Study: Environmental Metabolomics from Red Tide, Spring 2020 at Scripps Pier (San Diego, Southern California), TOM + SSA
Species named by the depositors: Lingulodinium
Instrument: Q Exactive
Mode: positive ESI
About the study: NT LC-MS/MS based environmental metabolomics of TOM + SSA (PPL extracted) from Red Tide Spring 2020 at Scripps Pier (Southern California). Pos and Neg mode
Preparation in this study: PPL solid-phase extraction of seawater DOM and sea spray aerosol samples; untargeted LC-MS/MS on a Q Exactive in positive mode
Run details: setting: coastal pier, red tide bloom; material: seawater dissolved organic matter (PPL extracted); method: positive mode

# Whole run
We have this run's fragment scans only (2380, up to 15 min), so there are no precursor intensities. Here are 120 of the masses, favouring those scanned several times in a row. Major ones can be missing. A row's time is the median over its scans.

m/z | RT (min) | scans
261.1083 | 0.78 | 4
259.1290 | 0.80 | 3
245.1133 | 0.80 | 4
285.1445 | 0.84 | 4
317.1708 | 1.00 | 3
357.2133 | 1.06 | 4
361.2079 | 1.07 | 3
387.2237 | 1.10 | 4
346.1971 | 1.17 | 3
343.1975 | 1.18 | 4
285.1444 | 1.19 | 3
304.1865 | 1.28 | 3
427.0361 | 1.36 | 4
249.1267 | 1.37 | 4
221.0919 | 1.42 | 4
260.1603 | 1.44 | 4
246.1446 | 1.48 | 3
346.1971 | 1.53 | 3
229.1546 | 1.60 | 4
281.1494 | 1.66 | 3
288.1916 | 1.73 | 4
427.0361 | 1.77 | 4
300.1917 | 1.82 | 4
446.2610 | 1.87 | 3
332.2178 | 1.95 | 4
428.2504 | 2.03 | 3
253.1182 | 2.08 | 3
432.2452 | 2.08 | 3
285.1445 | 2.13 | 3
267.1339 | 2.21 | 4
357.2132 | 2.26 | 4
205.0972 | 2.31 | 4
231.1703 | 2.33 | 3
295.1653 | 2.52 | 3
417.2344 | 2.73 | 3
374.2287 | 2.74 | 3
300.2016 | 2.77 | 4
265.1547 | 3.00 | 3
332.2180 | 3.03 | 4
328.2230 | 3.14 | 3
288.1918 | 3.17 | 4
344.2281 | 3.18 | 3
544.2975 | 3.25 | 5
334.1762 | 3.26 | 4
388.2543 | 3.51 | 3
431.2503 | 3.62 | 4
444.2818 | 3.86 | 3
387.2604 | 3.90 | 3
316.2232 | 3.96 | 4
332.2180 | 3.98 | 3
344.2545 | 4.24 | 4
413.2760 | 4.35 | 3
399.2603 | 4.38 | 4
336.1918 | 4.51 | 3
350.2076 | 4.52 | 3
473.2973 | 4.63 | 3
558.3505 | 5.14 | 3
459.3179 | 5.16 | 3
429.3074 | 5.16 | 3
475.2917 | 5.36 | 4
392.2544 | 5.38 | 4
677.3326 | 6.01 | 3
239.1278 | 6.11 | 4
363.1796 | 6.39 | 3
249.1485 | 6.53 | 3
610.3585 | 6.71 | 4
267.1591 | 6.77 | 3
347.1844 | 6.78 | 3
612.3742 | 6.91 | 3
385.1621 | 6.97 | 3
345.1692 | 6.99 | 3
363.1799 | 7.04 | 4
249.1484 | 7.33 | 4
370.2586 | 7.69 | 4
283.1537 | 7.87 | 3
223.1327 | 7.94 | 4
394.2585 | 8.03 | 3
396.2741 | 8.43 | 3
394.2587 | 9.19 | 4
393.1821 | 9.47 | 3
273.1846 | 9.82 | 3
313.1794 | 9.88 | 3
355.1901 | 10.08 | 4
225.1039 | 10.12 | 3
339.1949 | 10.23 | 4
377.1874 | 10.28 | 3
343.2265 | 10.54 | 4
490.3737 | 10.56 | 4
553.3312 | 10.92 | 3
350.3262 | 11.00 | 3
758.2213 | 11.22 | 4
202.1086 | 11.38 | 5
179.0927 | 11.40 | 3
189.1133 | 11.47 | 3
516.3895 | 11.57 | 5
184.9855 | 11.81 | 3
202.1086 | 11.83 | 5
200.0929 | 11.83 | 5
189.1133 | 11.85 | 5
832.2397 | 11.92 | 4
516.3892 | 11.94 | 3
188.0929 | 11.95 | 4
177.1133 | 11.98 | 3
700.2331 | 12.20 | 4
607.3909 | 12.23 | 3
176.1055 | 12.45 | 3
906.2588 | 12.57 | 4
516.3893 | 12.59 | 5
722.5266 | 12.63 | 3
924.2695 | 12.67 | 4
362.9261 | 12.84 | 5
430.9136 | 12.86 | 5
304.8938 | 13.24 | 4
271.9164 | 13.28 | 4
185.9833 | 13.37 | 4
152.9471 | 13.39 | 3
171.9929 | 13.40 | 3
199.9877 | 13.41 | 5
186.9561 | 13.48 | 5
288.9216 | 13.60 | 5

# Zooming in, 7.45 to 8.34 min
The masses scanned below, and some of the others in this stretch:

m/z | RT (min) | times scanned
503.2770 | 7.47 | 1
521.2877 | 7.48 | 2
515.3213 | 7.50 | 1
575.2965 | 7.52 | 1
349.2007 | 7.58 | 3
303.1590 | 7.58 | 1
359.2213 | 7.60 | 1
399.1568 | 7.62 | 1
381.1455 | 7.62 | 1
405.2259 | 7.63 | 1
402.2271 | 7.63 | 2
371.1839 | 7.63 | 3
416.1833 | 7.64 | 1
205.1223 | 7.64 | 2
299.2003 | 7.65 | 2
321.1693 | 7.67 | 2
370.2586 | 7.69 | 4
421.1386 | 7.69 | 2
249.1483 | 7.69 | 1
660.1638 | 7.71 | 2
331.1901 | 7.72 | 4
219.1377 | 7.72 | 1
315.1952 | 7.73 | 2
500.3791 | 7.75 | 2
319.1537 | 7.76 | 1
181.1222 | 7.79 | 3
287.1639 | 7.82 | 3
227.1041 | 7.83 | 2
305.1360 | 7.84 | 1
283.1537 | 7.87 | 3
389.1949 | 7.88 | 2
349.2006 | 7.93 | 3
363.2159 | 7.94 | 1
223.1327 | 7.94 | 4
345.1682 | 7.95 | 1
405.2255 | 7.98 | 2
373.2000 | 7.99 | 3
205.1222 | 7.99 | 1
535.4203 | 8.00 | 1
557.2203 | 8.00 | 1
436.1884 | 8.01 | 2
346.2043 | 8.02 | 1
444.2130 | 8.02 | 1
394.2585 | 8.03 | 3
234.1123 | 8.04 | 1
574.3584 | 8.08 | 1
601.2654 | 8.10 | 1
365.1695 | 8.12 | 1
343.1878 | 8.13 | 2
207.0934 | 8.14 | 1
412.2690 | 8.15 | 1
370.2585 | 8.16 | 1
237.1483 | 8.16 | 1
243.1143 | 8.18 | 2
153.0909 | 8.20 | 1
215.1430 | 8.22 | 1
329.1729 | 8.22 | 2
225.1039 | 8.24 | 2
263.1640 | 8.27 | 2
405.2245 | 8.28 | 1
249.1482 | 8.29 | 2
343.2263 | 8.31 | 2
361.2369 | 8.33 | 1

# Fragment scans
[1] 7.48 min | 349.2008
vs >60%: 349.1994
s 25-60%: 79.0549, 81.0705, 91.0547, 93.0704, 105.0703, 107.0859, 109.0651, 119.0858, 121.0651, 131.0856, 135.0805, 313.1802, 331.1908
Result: Ion formula C20H29O5+; adduct and structure open. Confidence 1.00.
Peaks: m/z 79.0549 C6H7+; m/z 81.0705 C6H9+; m/z 91.0547 C7H7+; m/z 93.0704 C7H9+; m/z 105.0703 C8H9+; m/z 107.0859 C8H11+; m/z 109.0651 C7H9O+; m/z 119.0858 C9H11+; m/z 121.0651 C8H9O+; m/z 131.0856 C10H11+; m/z 135.0805 C9H11O+; m/z 313.1802 C20H25O3+; m/z 331.1908 C20H27O4+; m/z 349.1994 precursor

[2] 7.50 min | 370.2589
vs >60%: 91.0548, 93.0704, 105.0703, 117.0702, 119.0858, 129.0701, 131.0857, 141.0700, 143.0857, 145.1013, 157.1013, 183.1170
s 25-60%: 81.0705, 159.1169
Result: Ion formula C20H36NO5+; adduct and structure open. Confidence 1.00.
Peaks: m/z 81.0705 C6H9+; m/z 91.0548 C7H7+; m/z 93.0704 C7H9+; m/z 105.0703 C8H9+; m/z 117.0702 C9H9+; m/z 119.0858 C9H11+; m/z 129.0701 C10H9+; m/z 131.0857 C10H11+; m/z 141.0700 C11H9+; m/z 143.0857 C11H11+; m/z 145.1013 C11H13+; m/z 157.1013 C12H13+; m/z 159.1169 C12H15+; m/z 183.1170 C14H15+

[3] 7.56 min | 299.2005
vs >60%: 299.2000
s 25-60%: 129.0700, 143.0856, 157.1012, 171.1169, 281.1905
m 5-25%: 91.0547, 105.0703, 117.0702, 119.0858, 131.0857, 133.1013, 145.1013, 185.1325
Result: Ion formula C20H27O2+; adduct and structure open. Confidence 1.00.
Peaks: m/z 91.0547 C7H7+; m/z 105.0703 C8H9+; m/z 117.0702 C9H9+; m/z 119.0858 C9H11+; m/z 129.0700 C10H9+; m/z 131.0857 C10H11+; m/z 133.1013 C10H13+; m/z 143.0856 C11H11+; m/z 145.1013 C11H13+; m/z 157.1012 C12H13+; m/z 171.1169 C13H15+; m/z 185.1325 C14H17+; m/z 281.1905 C20H25O+; m/z 299.2000 precursor

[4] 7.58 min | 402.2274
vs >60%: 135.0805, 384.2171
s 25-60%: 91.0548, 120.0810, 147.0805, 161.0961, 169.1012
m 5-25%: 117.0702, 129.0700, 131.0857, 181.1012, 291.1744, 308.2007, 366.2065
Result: Ion formula C23H32NO5+; adduct and structure open. Confidence 0.97.
Peaks: m/z 91.0548 C7H7+; m/z 117.0702 C9H9+; m/z 129.0700 C10H9+; m/z 131.0857 C10H11+; m/z 135.0805 C9H11O+; m/z 147.0805 C10H11O+; m/z 161.0961 C11H13O+; m/z 169.1012 C13H13+; m/z 181.1012 C14H13+; m/z 291.1744 C21H23O+; m/z 308.2007 C21H26NO+; m/z 366.2065 C23H28NO3+; m/z 384.2171 C23H30NO4+

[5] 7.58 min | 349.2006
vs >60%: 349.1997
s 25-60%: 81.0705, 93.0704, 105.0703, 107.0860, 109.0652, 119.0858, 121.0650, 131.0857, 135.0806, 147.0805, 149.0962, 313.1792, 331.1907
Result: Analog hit: Hydrocortisone | CC12CCC(=O)C=C1CCC1C2C(O)CC2(C)C1CCC2(O)C(=O)CO | [M+H]+ | delta -14.0157 | -CH2. So [M+H]+ of C20H28O5. The formula is firmer than the structure.
Peaks: m/z 81.0705 C6H9+; m/z 93.0704 C7H9+; m/z 105.0703 C8H9+; m/z 107.0860 C8H11+; m/z 109.0652 C7H9O+; m/z 119.0858 C9H11+; m/z 121.0650 C8H9O+; m/z 131.0857 C10H11+; m/z 135.0806 C9H11O+; m/z 147.0805 C10H11O+; m/z 149.0962 C10H13O+; m/z 349.1997 precursor

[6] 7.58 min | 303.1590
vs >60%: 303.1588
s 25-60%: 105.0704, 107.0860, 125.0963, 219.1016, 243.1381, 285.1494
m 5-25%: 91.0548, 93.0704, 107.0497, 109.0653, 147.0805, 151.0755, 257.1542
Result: Ion formula C18H23O4+; adduct and structure open. Confidence 0.99.
Peaks: m/z 91.0548 C7H7+; m/z 93.0704 C7H9+; m/z 105.0704 C8H9+; m/z 107.0497 C7H7O+; m/z 107.0860 C8H11+; m/z 109.0653 C7H9O+; m/z 125.0963 C8H13O+; m/z 147.0805 C10H11O+; m/z 151.0755 C9H11O2+; m/z 219.1016 C13H15O3+; m/z 243.1381 C16H19O2+; m/z 257.1542 C17H21O2+; m/z 285.1494 C18H21O3+; m/z 303.1588 precursor

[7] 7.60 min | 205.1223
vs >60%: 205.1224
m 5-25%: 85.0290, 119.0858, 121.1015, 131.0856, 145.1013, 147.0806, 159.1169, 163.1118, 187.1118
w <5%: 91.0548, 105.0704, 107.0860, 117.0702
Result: Ion formula C13H17O2+; adduct and structure open. Confidence 1.00.
Peaks: m/z 85.0290 C4H5O2+; m/z 91.0548 C7H7+; m/z 105.0704 C8H9+; m/z 107.0860 C8H11+; m/z 117.0702 C9H9+; m/z 119.0858 C9H11+; m/z 121.1015 C9H13+; m/z 131.0856 C10H11+; m/z 145.1013 C11H13+; m/z 147.0806 C10H11O+; m/z 159.1169 C12H15+; m/z 163.1118 C11H15O+; m/z 187.1118 C13H15O+; m/z 205.1224 precursor

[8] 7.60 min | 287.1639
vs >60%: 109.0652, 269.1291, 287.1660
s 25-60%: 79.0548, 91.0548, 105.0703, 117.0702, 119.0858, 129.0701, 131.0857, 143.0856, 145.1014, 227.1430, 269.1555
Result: Ion formula C18H23O3+; adduct and structure open. Confidence 1.00.
Peaks: m/z 79.0548 C6H7+; m/z 91.0548 C7H7+; m/z 105.0703 C8H9+; m/z 109.0652 C7H9O+; m/z 117.0702 C9H9+; m/z 119.0858 C9H11+; m/z 129.0701 C10H9+; m/z 131.0857 C10H11+; m/z 143.0856 C11H11+; m/z 145.1014 C11H13+; m/z 227.1430 C16H19O+; m/z 287.1660 precursor

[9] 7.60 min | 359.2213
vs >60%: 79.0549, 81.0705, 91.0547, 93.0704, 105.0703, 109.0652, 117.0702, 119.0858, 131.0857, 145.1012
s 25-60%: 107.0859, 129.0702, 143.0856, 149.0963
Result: C22H31O4+; most likely C22H30O4 as [M+H]+. No structure assigned. Confidence 0.96.
Peaks: m/z 79.0549 C6H7+; m/z 81.0705 C6H9+; m/z 91.0547 C7H7+; m/z 93.0704 C7H9+; m/z 105.0703 C8H9+; m/z 107.0859 C8H11+; m/z 109.0652 C7H9O+; m/z 117.0702 C9H9+; m/z 119.0858 C9H11+; m/z 129.0702 C10H9+; m/z 131.0857 C10H11+; m/z 143.0856 C11H11+; m/z 145.1012 C11H13+; m/z 149.0963 C10H13O+
Chance of each structure for C22H30O4 [M+H]+: Canrenoic acid, CC12CCC(=O)C=C1C=CC1C2CCC2(C)C1CCC2(O)CCC(=O)O (0.24); 13-epi-13-J4-NeuroP, CCC1C(=O)C=CC1C=CC(O)CC=CCC=CCC=CCCC(=O)O (0.04); none of these (0.72)

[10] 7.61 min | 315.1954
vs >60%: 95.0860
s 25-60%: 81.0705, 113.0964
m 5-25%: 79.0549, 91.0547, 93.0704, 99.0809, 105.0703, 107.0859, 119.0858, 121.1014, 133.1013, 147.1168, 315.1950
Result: Ion formula C20H27O3+; adduct and structure open. Confidence 1.00.
Peaks: m/z 79.0549 C6H7+; m/z 81.0705 C6H9+; m/z 91.0547 C7H7+; m/z 93.0704 C7H9+; m/z 95.0860 C7H11+; m/z 99.0809 C6H11O+; m/z 105.0703 C8H9+; m/z 107.0859 C8H11+; m/z 113.0964 C7H13O+; m/z 119.0858 C9H11+; m/z 121.1014 C9H13+; m/z 133.1013 C10H13+; m/z 147.1168 C11H15+; m/z 315.1950 precursor

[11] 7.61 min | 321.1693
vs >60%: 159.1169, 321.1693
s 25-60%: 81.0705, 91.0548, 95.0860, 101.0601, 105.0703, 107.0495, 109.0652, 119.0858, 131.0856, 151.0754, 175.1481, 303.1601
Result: Ion formula C18H25O5+; adduct and structure open. Confidence 0.99.
Peaks: m/z 81.0705 C6H9+; m/z 91.0548 C7H7+; m/z 95.0860 C7H11+; m/z 101.0601 C5H9O2+; m/z 105.0703 C8H9+; m/z 107.0495 C7H7O+; m/z 109.0652 C7H9O+; m/z 119.0858 C9H11+; m/z 131.0856 C10H11+; m/z 151.0754 C9H11O2+; m/z 159.1169 C12H15+; m/z 175.1481 C13H19+; m/z 303.1601 C18H23O4+; m/z 321.1693 precursor

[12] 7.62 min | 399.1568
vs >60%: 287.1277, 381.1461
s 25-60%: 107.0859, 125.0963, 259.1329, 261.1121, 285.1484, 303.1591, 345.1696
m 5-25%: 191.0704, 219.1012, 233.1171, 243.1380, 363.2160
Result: Likely calcium adduct ion: CaC17H29NO7+. Confidence 0.50.

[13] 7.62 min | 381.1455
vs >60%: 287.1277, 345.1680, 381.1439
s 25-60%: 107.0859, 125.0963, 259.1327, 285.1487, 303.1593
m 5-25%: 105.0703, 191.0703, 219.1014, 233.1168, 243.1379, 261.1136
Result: Low-mass fragments fit 125.0963 C8H13O+, 107.0859 C8H11+, 105.0703 C8H9+.

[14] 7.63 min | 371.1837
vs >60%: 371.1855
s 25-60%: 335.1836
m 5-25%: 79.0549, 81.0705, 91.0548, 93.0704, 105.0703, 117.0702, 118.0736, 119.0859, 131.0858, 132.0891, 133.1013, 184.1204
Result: Ion formula probably C20H28NaO5+. Another ion of the same compound would help confirm this. Confidence 0.87.
Peaks: m/z 79.0549 C6H7+; m/z 81.0705 C6H9+; m/z 91.0548 C7H7+; m/z 93.0704 C7H9+; m/z 105.0703 C8H9+; m/z 117.0702 C9H9+; m/z 119.0859 C9H11+; m/z 131.0858 C10H11+; m/z 133.1013 C10H13+; m/z 371.1855 precursor

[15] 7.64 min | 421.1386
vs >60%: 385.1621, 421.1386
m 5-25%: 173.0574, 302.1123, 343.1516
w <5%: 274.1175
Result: C20H27ClNaO6+; most likely C20H27ClO6 as [M+Na]+. No structure assigned. Confidence 0.86.
Peaks: m/z 173.0574 C9H10NaO2+; m/z 302.1123 C15H19NaO5+•; m/z 343.1516 C18H24NaO5+; m/z 385.1621 C20H26NaO6+; m/z 421.1386 precursor
Chance of each structure for C20H27ClO6 [M+Na]+: CC(C)C1(O)C(Cl)C2OC23C2(C)CCC4=C(COC4=O)C2CCC3(O)C1O (0.20); CC(C)C1C(Cl)C2OC23C2(C)CC(O)C4C(=O)OCC4C2CC2OC23C1O (0.17); CC(C)C1C(Cl)C2OC23C2(C)CC(O)C4=C(COC4=O)C2CCC3(O)C1O (0.10); C=C1CCC(O)C2(C)C=CC(=O)C(C)C2C(O)C2(O)C(C)C(=O)OC2C1Cl (0.06); none of these (0.47)

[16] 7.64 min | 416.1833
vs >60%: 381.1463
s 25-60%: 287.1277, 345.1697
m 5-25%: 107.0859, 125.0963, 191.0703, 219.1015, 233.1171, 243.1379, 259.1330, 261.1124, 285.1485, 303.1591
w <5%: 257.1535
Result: Comes out with scan 15, and the two masses fit one molecule, C20H27ClO6, as [M+Na]+ there and [M+NH4]+ here. The ion is then C20H31ClNO6+.
Peaks: m/z 107.0859 C8H11+; m/z 125.0963 C8H13O+; m/z 191.0703 C11H11O3+; m/z 219.1015 C13H15O3+; m/z 233.1171 C14H17O3+; m/z 257.1535 C17H21O2+; m/z 285.1485 C18H21O3+; m/z 287.1277 C17H19O4+; m/z 303.1591 C18H23O4+; m/z 345.1697 C17H28ClNO4+•; m/z 381.1463 C20H26ClO5+

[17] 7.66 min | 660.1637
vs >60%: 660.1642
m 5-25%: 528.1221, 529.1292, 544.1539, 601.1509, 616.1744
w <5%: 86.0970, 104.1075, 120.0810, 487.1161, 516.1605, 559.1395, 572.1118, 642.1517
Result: Neutral losses: CO2 to 616.1744, C5H8O4 to 528.1221. Low-mass fragments fit 104.1075 C5H14NO+, 86.0970 C5H12N+. Often a marker: 104.1075 (choline), 86.0970 (leucine or isoleucine immonium); isomers are possible.

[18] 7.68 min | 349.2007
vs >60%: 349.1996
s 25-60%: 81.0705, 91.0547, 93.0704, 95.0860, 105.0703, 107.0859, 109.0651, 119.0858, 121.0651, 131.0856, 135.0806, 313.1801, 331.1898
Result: Ion formula C20H29O5+; adduct and structure open. Confidence 1.00.
Peaks: m/z 81.0705 C6H9+; m/z 91.0547 C7H7+; m/z 93.0704 C7H9+; m/z 95.0860 C7H11+; m/z 105.0703 C8H9+; m/z 107.0859 C8H11+; m/z 109.0651 C7H9O+; m/z 119.0858 C9H11+; m/z 121.0651 C8H9O+; m/z 131.0856 C10H11+; m/z 135.0806 C9H11O+; m/z 313.1801 C20H25O3+; m/z 331.1898 C20H27O4+; m/z 349.1996 precursor

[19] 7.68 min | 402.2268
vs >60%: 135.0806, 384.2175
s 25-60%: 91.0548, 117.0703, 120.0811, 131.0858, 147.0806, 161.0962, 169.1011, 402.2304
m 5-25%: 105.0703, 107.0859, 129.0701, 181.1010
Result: Ion formula C23H32NO5+; adduct and structure open. Confidence 0.97.
Peaks: m/z 91.0548 C7H7+; m/z 105.0703 C8H9+; m/z 107.0859 C8H11+; m/z 117.0703 C9H9+; m/z 129.0701 C10H9+; m/z 131.0858 C10H11+; m/z 135.0806 C9H11O+; m/z 147.0806 C10H11O+; m/z 161.0962 C11H13O+; m/z 169.1011 C13H13+; m/z 181.1010 C14H13+; m/z 384.2175 C23H30NO4+; m/z 402.2304 precursor

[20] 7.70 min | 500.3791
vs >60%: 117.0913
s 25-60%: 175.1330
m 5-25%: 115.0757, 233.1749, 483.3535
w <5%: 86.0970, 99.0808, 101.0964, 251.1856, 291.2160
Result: [M+NH4]+ of C24H50O9, probably PPG (8), CC(O)COC(C)COC(C)COC(C)COC(C)COC(C)COC(C)COC(C)CO. Confidence 0.75. Class: Organooxygen compounds.
Peaks: m/z 99.0808 C6H11O+; m/z 115.0757 C6H11O2+; m/z 117.0913 C6H13O2+; m/z 175.1330 C9H19O3+; m/z 233.1749 C12H25O4+; m/z 483.3535 C24H51O9+
Chance of each structure for C24H50O9 [M+NH4]+: PPG (8), CC(O)COC(C)COC(C)COC(C)COC(C)COC(C)COC(C)COC(C)CO (0.75); OCCCOCCCOCCCOCCCOCCCOCCCOCCCOCCCO (0.05); CC(O)COC(C)COC(C)COC(C)COCC(C)OCC(C)OCC(C)OCC(C)O (0.04); none of these (0.16)

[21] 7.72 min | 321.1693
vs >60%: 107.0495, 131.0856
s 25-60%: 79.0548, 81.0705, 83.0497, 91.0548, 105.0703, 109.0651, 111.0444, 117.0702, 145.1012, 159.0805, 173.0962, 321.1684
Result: Ion formula C18H25O5+; adduct and structure open. Confidence 0.99.
Peaks: m/z 79.0548 C6H7+; m/z 81.0705 C6H9+; m/z 83.0497 C5H7O+; m/z 91.0548 C7H7+; m/z 105.0703 C8H9+; m/z 107.0495 C7H7O+; m/z 109.0651 C7H9O+; m/z 111.0444 C6H7O2+; m/z 117.0702 C9H9+; m/z 131.0856 C10H11+; m/z 145.1012 C11H13+; m/z 159.0805 C11H11O+; m/z 173.0962 C12H13O+; m/z 321.1684 precursor

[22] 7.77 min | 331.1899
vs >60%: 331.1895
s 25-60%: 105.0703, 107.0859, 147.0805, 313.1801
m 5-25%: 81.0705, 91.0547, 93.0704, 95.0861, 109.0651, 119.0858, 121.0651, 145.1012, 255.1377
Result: Ion formula C20H27O4+; adduct and structure open. Confidence 1.00.
Peaks: m/z 81.0705 C6H9+; m/z 91.0547 C7H7+; m/z 93.0704 C7H9+; m/z 95.0861 C7H11+; m/z 105.0703 C8H9+; m/z 107.0859 C8H11+; m/z 109.0651 C7H9O+; m/z 119.0858 C9H11+; m/z 121.0651 C8H9O+; m/z 145.1012 C11H13+; m/z 147.0805 C10H11O+; m/z 255.1377 C17H19O2+; m/z 313.1801 C20H25O3+; m/z 331.1895 precursor

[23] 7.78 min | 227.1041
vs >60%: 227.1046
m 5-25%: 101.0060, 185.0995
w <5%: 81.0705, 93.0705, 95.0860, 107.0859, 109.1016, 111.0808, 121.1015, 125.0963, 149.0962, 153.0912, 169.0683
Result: Ion formula C13H16NaO2+; adduct and structure open. Another ion of the same compound would help confirm this.

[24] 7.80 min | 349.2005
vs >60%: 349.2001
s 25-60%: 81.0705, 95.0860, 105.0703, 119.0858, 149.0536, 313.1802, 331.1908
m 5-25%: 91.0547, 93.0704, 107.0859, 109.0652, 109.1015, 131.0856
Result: C20H29O5+; most likely C20H28O5 as [M+H]+. No structure assigned. Confidence 0.84.
Peaks: m/z 81.0705 C6H9+; m/z 91.0547 C7H7+; m/z 93.0704 C7H9+; m/z 95.0860 C7H11+; m/z 105.0703 C8H9+; m/z 107.0859 C8H11+; m/z 109.0652 C7H9O+; m/z 109.1015 C8H13+; m/z 119.0858 C9H11+; m/z 131.0856 C10H11+; m/z 313.1802 C20H25O3+; m/z 331.1908 C20H27O4+; m/z 349.2001 precursor

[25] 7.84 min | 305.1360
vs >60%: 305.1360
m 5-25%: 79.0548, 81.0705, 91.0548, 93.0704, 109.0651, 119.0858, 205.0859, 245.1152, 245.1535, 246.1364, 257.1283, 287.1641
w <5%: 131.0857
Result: C15H22NaO5+; most likely C15H22O5 as [M+Na]+. No structure assigned. Confidence 0.92.
Peaks: m/z 79.0548 C6H7+; m/z 81.0705 C6H9+; m/z 91.0548 C7H7+; m/z 93.0704 C7H9+; m/z 109.0651 C7H9O+; m/z 119.0858 C9H11+; m/z 131.0857 C10H11+; m/z 205.0859 C12H13O3+; m/z 245.1152 C13H18NaO3+; m/z 305.1360 precursor

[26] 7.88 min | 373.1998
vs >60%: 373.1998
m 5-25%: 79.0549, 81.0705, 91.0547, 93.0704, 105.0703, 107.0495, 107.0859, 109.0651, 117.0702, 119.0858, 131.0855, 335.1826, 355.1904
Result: Ion formula probably C22H29O5+. Confidence 0.69.
Peaks: m/z 79.0549 C6H7+; m/z 81.0705 C6H9+; m/z 91.0547 C7H7+; m/z 93.0704 C7H9+; m/z 105.0703 C8H9+; m/z 107.0495 C7H7O+; m/z 107.0859 C8H11+; m/z 109.0651 C7H9O+; m/z 117.0702 C9H9+; m/z 119.0858 C9H11+; m/z 131.0855 C10H11+; m/z 355.1904 C22H27O4+; m/z 373.1998 precursor

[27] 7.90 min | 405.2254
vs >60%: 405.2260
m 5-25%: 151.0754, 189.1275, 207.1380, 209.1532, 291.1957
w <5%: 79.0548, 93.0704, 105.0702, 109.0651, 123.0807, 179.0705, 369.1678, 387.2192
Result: Low-mass fragments fit 123.0807 C8H11O+, 109.0651 C7H9O+, 105.0702 C8H9+, 93.0704 C7H9+, 79.0548 C6H7+. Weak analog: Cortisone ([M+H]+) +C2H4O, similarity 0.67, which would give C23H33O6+.

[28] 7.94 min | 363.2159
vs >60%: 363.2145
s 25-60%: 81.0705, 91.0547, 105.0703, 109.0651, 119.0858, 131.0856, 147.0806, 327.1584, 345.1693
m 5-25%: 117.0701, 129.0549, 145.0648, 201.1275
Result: [M+H]+ of C21H30O5. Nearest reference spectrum Hydrocortisone, CC12CCC(=O)C=C1CCC1C2C(O)CC2(C)C1CCC2(O)C(=O)CO; the fit is partial, so an isomer is as likely. Class: Lipids and lipid-like molecules > Steroids and steroid derivatives.
Peaks: m/z 81.0705 C6H9+; m/z 91.0547 C7H7+; m/z 105.0703 C8H9+; m/z 109.0651 C7H9O+; m/z 117.0701 C9H9+; m/z 119.0858 C9H11+; m/z 131.0856 C10H11+; m/z 145.0648 C10H9O+; m/z 147.0806 C10H11O+; m/z 363.2145 precursor

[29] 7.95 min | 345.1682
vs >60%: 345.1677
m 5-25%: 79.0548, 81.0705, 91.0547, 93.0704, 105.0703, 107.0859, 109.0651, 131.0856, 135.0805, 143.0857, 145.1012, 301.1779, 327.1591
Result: Neutral losses: H2O to 327.1591, CO2 to 301.1779. Ranked ion formulas (unconfirmed): C20H25O5+ 0.87. Under C20H25O5+: peaks explained: 327.1591 C20H23O4+, 145.1012 C11H13+, 143.0857 C11H11+, 135.0805 C9H11O+, 131.0856 C10H11+, 109.0651 C7H9O+, 107.0859 C8H11+, 105.0703 C8H9+, 93.0704 C7H9+, 91.0547 C7H7+, 81.0705 C6H9+, 79.0548 C6H7+.

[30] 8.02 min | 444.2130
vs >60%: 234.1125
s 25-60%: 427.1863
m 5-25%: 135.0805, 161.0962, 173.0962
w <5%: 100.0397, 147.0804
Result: Ion formula C23H30N3O6+; adduct and structure open. Confidence 1.00. Class: Benzene and substituted derivatives.
Peaks: m/z 135.0805 C9H11O+; m/z 147.0804 C10H11O+; m/z 161.0962 C11H13O+; m/z 173.0962 C12H13O+; m/z 234.1125 C13H16NO3+; m/z 427.1863 C23H27N2O6+

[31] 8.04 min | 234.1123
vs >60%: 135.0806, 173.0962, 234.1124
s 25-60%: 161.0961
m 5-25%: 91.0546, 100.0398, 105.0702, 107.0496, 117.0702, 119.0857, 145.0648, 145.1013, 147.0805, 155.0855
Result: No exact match. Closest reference: Metaxalone, Cc1cc(C)cc(OCC2CNC(=O)O2)c1 ([M+H]+ 222.1125), shifted by +12.0000 (+C). That gives C13H15NO3 ([M+H]+). The scaffold is a hypothesis.
Peaks: m/z 91.0546 C7H7+; m/z 100.0398 C4H6NO2+; m/z 105.0702 C8H9+; m/z 107.0496 C7H7O+; m/z 117.0702 C9H9+; m/z 119.0857 C9H11+; m/z 135.0806 C9H11O+; m/z 145.0648 C10H9O+; m/z 145.1013 C11H13+; m/z 147.0805 C10H11O+; m/z 155.0855 C12H11+; m/z 161.0961 C11H13O+; m/z 173.0962 C12H13O+; m/z 234.1124 precursor

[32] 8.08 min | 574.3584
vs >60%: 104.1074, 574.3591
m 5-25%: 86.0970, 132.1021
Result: Formula only (level 4): C29H51NO10, [M+H]+.
Peaks: m/z 86.0970 C5H12N+; m/z 104.1074 C5H14NO+; m/z 132.1021 C6H14NO2+; m/z 574.3591 precursor

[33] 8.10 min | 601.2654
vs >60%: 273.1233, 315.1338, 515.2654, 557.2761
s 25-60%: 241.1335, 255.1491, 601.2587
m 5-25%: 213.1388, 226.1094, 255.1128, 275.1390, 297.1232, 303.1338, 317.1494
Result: C33H37N4O7+; most likely C33H36N4O7 as [M+H]+. No structure assigned. Confidence 0.98. Class: Tetrapyrroles and derivatives.
Peaks: m/z 213.1388 C14H17N2+; m/z 241.1335 C15H17N2O+; m/z 255.1128 C15H15N2O2+; m/z 255.1491 C16H19N2O+; m/z 273.1233 C15H17N2O3+; m/z 275.1390 C15H19N2O3+; m/z 297.1232 C17H17N2O3+; m/z 303.1338 C16H19N2O4+; m/z 315.1338 C17H19N2O4+; m/z 317.1494 C17H21N2O4+; m/z 515.2654 C30H35N4O4+; m/z 557.2761 C32H37N4O5+

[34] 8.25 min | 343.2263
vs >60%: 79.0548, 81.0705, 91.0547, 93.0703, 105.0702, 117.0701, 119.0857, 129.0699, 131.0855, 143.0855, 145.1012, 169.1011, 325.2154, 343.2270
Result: Ion formula C22H31O3+; adduct and structure open. Confidence 1.00.
Peaks: m/z 79.0548 C6H7+; m/z 81.0705 C6H9+; m/z 91.0547 C7H7+; m/z 93.0703 C7H9+; m/z 105.0702 C8H9+; m/z 117.0701 C9H9+; m/z 119.0857 C9H11+; m/z 129.0699 C10H9+; m/z 131.0855 C10H11+; m/z 143.0855 C11H11+; m/z 145.1012 C11H13+; m/z 169.1011 C13H13+; m/z 343.2270 precursor
Chance of each structure for C22H32O4 [M+H-H2O]+: Iloprost, CC#CCC(C)C(O)C=CC1C(O)CC2CC(=CCCCC(=O)O)CC21 (0.09); none of these (0.91)

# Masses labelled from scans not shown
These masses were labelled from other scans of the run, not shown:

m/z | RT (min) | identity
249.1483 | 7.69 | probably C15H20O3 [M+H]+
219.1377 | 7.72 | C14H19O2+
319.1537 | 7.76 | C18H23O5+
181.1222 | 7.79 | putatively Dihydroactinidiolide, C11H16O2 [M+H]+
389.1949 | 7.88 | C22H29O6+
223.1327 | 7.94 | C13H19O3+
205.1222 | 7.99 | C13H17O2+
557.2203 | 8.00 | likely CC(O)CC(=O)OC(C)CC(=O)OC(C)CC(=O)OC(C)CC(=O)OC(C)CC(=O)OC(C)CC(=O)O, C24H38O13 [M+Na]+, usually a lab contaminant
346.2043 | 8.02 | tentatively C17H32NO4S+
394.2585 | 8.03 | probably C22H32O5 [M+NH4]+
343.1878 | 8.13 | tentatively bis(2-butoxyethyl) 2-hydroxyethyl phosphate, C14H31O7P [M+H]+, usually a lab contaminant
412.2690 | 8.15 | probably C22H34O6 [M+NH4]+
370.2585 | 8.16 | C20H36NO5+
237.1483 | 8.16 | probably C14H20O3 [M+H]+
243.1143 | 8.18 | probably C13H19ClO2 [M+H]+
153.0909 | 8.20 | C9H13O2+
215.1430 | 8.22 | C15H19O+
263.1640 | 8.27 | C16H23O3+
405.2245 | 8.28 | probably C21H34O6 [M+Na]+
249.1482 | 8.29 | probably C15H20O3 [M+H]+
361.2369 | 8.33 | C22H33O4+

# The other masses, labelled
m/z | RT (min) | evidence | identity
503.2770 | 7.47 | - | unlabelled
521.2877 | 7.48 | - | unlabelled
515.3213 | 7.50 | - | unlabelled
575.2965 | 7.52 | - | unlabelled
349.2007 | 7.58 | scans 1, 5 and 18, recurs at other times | probably C20H28O5 [M+H]+ (perhaps background, or a peak's tail)
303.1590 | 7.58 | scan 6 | C18H23O4+
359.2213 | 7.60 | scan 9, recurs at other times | probably C22H30O4 [M+H]+ (perhaps background, or a peak's tail)
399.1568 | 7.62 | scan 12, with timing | probably [M+H]+ of the molecule that gives 421.1386 (C20H27ClO6)
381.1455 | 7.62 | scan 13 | unlabelled
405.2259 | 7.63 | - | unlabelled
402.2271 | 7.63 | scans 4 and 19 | C23H32NO5+
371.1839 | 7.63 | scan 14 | tentatively C20H28NaO5+
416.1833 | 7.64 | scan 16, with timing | probably [M+NH4]+ of the molecule that gives 421.1386 (C20H27ClO6)
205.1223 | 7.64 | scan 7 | C13H17O2+
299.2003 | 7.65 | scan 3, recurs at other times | C20H27O2+ (perhaps background, or a peak's tail)
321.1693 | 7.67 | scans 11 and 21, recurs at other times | C18H25O5+ (perhaps background, or a peak's tail)
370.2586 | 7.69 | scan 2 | C20H36NO5+
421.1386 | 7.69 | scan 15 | probably C20H27ClO6 [M+Na]+
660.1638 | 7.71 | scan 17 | unlabelled
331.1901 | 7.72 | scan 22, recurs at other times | C20H27O4+ (perhaps background, or a peak's tail)
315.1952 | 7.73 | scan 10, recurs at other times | C20H27O3+ (perhaps background, or a peak's tail)
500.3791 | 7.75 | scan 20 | likely PPG (8), C24H50O9 [M+NH4]+, usually a lab contaminant
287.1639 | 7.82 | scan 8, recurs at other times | C18H23O3+ (perhaps background, or a peak's tail)
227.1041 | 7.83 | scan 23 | probably C13H16NaO2+
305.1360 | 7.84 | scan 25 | probably C15H22O5 [M+Na]+
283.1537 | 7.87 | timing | probably [M+H]+ of the molecule that gives 305.1360 (C15H22O5)
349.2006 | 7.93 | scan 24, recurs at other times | probably C20H28O5 [M+H]+ (perhaps background, or a peak's tail)
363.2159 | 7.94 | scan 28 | tentatively Hydrocortisone or an isomer, C21H30O5 [M+H]+
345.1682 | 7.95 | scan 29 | unlabelled
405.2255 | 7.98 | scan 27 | unlabelled
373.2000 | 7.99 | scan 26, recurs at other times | tentatively C22H29O5+ (perhaps background, or a peak's tail)
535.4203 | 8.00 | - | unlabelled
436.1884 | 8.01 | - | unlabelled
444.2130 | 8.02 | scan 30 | C23H30N3O6+
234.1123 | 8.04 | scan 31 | probably C13H15NO3 [M+H]+
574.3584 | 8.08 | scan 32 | probably C29H51NO10 [M+H]+
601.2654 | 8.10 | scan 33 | probably C33H36N4O7 [M+H]+
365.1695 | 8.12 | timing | probably [M+Na]+ of the molecule that gives 343.1878 (tentatively bis(2-butoxyethyl) 2-hydroxyethyl phosphate), usually a lab contaminant
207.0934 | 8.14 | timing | probably [M+H-2H2O]+ of the molecule that gives 243.1143 (C13H19ClO2)
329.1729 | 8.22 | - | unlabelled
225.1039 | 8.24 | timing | probably [M+H-H2O]+ of the molecule that gives 243.1143 (C13H19ClO2)
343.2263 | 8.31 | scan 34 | C22H31O3+

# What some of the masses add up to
- At 7.69 min, 3 masses probably come from one molecule, C20H27ClO6: 421.1386 [M+Na]+, 399.1568 [M+H]+ and 416.1833 [M+NH4]+.
- At 7.84 min, 2 masses probably come from one molecule, C15H22O5: 305.1360 [M+Na]+ and 283.1537 [M+H]+.
- At 8.13 min, 2 masses probably come from one molecule, tentatively bis(2-butoxyethyl) 2-hydroxyethyl phosphate (C14H31O7P), usually a lab contaminant: 343.1878 [M+H]+ and 365.1695 [M+Na]+.
- At 8.18 min, 3 masses probably come from one molecule, C13H19ClO2: 243.1143 [M+H]+, 225.1039 [M+H-H2O]+ and 207.0934 [M+H-2H2O]+.